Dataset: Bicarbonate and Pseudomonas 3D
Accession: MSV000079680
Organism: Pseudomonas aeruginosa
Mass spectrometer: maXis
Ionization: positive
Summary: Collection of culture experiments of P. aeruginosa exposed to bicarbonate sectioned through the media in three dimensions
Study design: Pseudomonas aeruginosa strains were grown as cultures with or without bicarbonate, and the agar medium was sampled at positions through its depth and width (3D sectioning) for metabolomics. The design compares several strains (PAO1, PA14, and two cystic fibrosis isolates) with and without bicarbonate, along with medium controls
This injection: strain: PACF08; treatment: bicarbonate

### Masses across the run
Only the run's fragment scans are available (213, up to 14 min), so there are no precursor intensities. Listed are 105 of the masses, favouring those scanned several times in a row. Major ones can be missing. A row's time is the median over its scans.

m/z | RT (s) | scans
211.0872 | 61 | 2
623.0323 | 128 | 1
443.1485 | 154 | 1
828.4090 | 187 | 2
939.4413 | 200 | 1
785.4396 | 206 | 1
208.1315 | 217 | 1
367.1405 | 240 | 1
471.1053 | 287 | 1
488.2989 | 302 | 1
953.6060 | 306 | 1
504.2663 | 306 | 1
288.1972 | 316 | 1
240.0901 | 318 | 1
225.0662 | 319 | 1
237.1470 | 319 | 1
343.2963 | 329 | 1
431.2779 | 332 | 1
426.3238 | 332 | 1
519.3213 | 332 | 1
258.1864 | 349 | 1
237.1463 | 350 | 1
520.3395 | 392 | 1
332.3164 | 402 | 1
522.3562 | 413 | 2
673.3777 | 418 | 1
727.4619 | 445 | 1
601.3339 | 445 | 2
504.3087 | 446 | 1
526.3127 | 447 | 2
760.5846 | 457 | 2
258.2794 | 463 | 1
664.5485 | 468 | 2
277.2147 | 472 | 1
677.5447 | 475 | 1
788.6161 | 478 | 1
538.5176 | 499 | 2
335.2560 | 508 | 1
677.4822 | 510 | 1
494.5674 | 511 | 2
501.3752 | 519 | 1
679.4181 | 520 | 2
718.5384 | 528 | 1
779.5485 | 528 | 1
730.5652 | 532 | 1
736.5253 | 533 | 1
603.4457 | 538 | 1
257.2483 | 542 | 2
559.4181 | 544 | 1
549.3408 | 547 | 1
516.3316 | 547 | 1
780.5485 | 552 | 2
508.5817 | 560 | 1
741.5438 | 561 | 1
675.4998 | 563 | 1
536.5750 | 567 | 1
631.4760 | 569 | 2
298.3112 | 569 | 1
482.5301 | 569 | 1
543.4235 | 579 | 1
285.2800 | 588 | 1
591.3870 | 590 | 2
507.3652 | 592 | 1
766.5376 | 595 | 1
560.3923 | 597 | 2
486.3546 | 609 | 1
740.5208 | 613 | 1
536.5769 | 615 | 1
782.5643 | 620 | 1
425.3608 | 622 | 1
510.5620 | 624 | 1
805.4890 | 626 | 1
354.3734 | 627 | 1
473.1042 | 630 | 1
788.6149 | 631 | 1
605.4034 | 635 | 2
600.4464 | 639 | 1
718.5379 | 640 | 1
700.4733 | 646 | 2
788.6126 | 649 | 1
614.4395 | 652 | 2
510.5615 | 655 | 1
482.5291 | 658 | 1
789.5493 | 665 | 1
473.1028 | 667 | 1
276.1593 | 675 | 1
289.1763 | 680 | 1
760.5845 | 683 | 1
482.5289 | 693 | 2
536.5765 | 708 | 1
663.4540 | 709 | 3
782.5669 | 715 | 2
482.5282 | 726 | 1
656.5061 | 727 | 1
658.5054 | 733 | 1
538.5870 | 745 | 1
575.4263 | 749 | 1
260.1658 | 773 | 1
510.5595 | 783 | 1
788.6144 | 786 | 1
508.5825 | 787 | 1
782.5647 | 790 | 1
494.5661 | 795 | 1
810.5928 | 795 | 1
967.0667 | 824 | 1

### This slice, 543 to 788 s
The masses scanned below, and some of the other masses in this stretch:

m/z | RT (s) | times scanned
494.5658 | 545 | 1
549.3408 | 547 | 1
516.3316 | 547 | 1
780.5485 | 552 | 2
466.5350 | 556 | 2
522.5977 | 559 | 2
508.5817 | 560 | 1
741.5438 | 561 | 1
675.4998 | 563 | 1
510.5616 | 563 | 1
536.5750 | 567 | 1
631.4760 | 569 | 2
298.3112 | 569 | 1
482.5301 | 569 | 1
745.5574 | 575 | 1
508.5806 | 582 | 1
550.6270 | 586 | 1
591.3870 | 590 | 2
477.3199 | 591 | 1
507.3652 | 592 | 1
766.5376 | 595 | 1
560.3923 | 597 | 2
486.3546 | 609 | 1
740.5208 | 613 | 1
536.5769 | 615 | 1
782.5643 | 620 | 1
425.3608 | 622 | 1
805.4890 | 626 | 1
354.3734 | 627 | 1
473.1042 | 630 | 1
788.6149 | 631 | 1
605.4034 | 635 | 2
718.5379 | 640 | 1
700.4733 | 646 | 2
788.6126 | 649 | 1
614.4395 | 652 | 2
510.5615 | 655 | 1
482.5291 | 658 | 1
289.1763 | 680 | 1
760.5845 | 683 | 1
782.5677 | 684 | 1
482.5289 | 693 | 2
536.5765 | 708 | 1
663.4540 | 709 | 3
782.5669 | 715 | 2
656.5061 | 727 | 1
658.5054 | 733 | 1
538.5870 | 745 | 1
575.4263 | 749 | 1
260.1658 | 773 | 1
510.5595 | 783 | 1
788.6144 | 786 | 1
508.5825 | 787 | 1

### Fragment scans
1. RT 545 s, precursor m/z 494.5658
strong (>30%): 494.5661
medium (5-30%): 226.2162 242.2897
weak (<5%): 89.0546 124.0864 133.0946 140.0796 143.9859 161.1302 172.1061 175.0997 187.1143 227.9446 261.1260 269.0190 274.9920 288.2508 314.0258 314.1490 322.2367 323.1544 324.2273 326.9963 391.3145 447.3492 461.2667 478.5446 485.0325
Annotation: Tentative composition C34H72N+. A better scan would help confirm this.

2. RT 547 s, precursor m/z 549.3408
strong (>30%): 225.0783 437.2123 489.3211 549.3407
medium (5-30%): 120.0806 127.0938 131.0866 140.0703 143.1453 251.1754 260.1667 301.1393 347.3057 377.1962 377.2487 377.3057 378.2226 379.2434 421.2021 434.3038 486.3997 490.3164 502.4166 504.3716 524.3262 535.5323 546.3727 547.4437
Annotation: Losses from the precursor: C2H4O2 to 489.3211. Fragments with one fitting formula: 131.0866 C10H11+, 120.0806 C8H10N+.

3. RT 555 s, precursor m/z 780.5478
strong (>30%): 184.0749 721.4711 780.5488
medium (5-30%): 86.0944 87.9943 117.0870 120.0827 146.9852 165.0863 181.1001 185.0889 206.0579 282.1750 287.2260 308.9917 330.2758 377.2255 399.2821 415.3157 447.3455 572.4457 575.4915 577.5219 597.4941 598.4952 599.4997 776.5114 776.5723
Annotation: Losses from the precursor: C3H9N to 721.4711. Tentatively the lipid PC 36:5 (C44H78NO8P, [M+H]+). A better scan would help confirm this. Confidence 0.61.

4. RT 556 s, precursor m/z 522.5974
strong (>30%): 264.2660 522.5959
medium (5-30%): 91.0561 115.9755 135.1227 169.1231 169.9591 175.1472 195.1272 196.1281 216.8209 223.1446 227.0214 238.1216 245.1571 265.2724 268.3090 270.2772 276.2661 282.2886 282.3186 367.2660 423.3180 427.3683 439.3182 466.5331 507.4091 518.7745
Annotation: Losses from the precursor: C4H8 to 466.5331. Tentative composition C36H76N+.

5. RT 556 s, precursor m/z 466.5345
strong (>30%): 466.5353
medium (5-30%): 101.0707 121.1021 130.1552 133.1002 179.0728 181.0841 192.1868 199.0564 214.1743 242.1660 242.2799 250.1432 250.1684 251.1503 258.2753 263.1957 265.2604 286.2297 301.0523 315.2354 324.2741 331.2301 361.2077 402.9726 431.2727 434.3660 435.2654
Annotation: Tentative composition C32H68N+. Some main peaks are unassigned, so the spectrum may be mixed.

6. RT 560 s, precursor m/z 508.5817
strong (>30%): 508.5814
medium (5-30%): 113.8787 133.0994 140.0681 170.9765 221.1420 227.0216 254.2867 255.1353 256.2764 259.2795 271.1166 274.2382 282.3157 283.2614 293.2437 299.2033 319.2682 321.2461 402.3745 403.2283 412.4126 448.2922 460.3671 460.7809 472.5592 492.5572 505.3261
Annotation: Tentative composition C35H74N+. Some main peaks are unassigned, so the spectrum may be mixed.

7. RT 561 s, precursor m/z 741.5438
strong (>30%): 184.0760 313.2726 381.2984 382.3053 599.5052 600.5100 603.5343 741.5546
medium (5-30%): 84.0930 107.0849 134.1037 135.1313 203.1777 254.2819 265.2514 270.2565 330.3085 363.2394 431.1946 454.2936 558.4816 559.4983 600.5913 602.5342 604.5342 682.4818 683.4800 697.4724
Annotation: Fragments with one fitting formula: 107.0849 C8H11+.

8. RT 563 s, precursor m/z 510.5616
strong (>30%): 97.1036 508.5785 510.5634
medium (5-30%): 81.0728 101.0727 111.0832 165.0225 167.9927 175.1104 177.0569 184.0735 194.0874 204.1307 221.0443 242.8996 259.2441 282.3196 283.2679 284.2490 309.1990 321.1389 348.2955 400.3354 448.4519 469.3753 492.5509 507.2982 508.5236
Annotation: Losses from the precursor: H2O to 492.5509. Tentative composition C34H72NO+. A better scan would help confirm this. Some main peaks are unassigned, so the spectrum may be mixed.

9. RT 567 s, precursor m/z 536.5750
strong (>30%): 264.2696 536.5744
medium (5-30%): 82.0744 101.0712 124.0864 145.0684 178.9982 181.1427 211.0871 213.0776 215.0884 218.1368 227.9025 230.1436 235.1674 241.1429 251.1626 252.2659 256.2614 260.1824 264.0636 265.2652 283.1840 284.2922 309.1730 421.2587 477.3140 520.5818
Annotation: Tentative composition C36H74NO+. A better scan would help confirm this.

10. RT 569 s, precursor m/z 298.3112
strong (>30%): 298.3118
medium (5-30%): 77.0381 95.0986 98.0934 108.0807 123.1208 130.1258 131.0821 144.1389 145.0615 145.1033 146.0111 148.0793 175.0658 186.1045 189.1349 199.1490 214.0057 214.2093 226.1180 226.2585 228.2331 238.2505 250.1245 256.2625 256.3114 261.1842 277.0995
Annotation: Losses from the precursor: C3H6 to 256.2625. Fragments: 256.2625 C16H34NO+, 228.2331 C14H30NO+, 144.1389 C8H18NO+. Tentative composition C19H40NO+.

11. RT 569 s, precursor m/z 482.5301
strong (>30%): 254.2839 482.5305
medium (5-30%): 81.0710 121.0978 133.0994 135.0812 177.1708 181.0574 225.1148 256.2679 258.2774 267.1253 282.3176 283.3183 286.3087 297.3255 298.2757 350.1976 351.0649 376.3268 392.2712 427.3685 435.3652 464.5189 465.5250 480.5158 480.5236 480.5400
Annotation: Losses from the precursor: H2O to 464.5189. Tentative composition C32H68NO+. A better scan would help confirm this.

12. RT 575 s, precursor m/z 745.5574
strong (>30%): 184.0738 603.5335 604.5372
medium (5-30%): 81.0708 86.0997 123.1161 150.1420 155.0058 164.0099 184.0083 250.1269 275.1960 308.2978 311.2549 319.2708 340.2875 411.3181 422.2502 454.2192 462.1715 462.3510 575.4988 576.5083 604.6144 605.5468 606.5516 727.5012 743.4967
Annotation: Losses from the precursor: C2H8NO4P to 604.5372. Fragments with one fitting formula: 81.0708 C6H9+.

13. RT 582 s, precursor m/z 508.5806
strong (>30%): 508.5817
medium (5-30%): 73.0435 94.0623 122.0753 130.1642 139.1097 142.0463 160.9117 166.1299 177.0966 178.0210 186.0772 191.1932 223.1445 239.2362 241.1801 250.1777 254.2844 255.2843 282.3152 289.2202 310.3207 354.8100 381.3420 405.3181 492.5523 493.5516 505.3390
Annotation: Fragments: 492.5523 C34H70N+, 282.3152 C19H40N+, 254.2844 C17H36N+. Tentative composition C35H74N+.

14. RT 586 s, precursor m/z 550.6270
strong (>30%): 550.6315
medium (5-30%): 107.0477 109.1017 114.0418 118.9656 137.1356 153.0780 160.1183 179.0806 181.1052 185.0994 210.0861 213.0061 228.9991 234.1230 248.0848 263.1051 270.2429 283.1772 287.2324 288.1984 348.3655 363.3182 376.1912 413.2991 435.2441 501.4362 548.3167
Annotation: Tentative composition C38H80N+. A better scan would help confirm this. Some main peaks are unassigned, so the spectrum may be mixed.

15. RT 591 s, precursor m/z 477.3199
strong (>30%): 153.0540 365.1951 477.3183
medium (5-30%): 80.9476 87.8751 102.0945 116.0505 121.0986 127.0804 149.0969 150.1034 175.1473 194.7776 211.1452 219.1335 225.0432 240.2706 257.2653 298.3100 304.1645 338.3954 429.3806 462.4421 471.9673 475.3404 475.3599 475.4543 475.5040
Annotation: Tentative composition C26H46NaO6+. A better scan would help confirm this.

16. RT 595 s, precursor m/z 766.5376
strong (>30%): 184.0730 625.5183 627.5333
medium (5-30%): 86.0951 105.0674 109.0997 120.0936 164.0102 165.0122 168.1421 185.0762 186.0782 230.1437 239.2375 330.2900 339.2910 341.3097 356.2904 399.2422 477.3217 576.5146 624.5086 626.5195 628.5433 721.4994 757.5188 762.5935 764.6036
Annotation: Assigned product ions: 627.5333 C41H71O4+, 184.0730 C5H15NO4P+. Composition C43H77NO8P+; not identified further. Confidence 0.97.

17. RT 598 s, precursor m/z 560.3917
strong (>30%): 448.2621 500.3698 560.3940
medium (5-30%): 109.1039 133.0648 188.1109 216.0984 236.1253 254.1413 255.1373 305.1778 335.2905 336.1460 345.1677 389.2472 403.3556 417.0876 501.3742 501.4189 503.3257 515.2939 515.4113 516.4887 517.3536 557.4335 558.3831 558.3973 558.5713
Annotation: Losses from the precursor: C2H4O2 to 500.3698. Tentative composition C31H55NNaO6+. A better scan would help confirm this.

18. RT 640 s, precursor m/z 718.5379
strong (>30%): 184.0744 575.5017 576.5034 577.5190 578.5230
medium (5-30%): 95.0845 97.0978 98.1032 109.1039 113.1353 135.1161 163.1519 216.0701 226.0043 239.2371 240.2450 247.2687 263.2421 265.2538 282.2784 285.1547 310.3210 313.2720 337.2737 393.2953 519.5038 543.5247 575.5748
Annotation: Assigned product ions: 577.5190 C37H69O4+, 575.5017 C37H67O4+, 337.2737 C21H37O3+, 95.0845 C7H11+. Composition C39H77NO8P+; not identified further. Confidence 0.99. Class: Glycerophospholipids.

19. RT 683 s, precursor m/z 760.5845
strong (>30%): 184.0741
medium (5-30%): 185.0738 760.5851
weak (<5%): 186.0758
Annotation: [M+H]+ of PC 34:1, C42H82NO8P (rule-based lipid annotation).

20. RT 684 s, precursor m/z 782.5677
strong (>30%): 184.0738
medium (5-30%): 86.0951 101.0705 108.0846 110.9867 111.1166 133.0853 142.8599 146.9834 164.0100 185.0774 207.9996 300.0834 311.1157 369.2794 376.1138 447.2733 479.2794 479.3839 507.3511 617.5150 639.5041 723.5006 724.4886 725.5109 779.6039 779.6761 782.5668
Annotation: Comes out with scan 19, and the two masses fit one molecule, C42H82NO8P, as [M+H]+ there and [M+Na]+ here. So this ion is probably C42H82NNaO8P+.

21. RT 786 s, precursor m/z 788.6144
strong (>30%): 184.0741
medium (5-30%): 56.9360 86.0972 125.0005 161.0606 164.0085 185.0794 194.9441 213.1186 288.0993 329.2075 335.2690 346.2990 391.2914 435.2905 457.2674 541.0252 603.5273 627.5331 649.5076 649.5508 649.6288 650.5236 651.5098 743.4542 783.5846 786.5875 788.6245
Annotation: Assigned product ions: 627.5331 C41H71O4+, 329.2075 C14H34O6P+, 86.0972 C5H12N+. phosphatidylcholine; PC 36:1; C44H86NO8P; [M+H]+. Sum composition; the individual chains are not resolved.

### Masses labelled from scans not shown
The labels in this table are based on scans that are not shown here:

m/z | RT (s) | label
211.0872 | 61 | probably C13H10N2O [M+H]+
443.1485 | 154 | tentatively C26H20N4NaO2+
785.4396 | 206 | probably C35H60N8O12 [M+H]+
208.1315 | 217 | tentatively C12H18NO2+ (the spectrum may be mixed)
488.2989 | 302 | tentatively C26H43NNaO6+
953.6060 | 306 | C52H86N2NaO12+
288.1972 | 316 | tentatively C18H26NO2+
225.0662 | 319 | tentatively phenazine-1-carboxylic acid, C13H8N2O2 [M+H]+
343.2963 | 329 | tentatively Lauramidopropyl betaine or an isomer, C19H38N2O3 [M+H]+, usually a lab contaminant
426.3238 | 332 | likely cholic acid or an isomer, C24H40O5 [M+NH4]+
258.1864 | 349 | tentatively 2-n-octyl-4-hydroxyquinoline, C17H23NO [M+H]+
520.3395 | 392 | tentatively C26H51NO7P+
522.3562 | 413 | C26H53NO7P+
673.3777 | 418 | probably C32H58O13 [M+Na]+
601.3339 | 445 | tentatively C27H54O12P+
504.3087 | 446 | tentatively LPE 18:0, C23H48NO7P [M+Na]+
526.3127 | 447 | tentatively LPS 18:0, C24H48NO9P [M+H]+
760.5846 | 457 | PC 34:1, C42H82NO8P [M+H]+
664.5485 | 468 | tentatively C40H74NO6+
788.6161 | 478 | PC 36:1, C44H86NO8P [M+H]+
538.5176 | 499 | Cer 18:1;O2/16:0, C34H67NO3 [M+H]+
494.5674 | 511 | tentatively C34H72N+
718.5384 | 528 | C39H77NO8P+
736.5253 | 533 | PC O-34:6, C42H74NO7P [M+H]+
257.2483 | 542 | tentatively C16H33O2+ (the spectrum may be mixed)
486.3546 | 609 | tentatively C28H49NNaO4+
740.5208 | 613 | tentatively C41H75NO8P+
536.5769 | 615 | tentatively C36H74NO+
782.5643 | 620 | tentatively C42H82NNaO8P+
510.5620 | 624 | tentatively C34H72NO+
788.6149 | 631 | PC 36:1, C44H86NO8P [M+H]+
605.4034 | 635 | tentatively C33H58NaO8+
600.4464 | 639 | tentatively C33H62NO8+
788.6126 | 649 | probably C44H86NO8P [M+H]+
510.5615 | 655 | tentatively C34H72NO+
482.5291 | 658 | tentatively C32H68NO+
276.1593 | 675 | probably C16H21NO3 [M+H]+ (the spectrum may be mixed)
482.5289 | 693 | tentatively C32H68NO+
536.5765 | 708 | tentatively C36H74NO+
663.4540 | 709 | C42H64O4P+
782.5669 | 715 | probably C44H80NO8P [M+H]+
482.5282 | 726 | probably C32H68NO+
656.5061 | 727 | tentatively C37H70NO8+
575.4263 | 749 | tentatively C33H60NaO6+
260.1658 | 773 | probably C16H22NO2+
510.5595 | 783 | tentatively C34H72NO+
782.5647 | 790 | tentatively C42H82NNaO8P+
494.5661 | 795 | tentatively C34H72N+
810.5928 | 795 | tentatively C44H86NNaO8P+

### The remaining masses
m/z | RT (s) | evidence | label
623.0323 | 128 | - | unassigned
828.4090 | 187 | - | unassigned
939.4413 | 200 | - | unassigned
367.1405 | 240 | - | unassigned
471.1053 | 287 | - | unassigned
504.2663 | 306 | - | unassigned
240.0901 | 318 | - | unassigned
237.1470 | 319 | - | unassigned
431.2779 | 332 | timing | probably [M+Na]+ of the molecule that gives 426.3238 (likely cholic acid or an isomer)
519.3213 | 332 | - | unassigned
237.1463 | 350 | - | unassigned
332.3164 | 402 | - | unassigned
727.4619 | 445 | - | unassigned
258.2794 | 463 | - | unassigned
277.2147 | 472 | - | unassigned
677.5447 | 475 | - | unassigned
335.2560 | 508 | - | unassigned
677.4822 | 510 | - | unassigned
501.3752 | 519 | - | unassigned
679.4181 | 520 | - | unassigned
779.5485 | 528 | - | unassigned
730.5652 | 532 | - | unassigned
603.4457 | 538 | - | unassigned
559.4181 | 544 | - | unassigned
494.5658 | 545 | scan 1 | tentatively C34H72N+
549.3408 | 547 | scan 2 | unassigned
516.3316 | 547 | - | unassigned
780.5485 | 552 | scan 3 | tentatively PC 36:5, C44H78NO8P [M+H]+
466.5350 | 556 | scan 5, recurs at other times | tentatively C32H68N+ (the spectrum may be mixed) (perhaps background, or a peak's tail)
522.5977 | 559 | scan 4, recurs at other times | tentatively C36H76N+ (perhaps background, or a peak's tail)
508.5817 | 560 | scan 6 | tentatively C35H74N+ (the spectrum may be mixed)
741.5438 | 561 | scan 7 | unassigned
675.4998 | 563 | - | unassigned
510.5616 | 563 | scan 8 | tentatively C34H72NO+ (the spectrum may be mixed)
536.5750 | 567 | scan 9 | tentatively C36H74NO+
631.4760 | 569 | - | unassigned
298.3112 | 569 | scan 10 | tentatively C19H40NO+
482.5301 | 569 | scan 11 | tentatively C32H68NO+
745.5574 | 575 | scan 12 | unassigned
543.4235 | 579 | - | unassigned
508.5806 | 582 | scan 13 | tentatively C35H74N+
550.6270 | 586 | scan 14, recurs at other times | tentatively C38H80N+ (the spectrum may be mixed) (perhaps background, or a peak's tail)
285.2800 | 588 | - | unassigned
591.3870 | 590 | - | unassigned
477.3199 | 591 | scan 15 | tentatively C26H46NaO6+
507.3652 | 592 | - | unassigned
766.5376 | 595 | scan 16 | C43H77NO8P+
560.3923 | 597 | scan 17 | tentatively C31H55NNaO6+
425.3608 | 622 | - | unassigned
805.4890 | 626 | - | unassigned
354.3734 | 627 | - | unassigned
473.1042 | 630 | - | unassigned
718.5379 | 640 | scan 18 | C39H77NO8P+
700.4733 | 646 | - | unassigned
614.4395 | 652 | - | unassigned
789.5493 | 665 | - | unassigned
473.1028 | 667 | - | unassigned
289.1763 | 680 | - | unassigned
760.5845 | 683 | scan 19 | PC 34:1, C42H82NO8P [M+H]+
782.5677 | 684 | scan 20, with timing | probably [M+Na]+ of the molecule that gives 760.5845 (PC 34:1)
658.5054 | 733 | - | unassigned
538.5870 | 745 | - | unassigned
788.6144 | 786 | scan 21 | PC 36:1, C44H86NO8P [M+H]+
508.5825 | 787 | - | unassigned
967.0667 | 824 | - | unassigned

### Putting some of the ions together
- At 332 s, 2 masses probably come from one molecule, likely cholic acid or an isomer (C24H40O5): 426.3238 [M+NH4]+ and 431.2779 [M+Na]+.
- At 683 s, 2 masses probably come from one molecule, PC 34:1 (C42H82NO8P): 760.5845 [M+H]+ and 782.5677 [M+Na]+.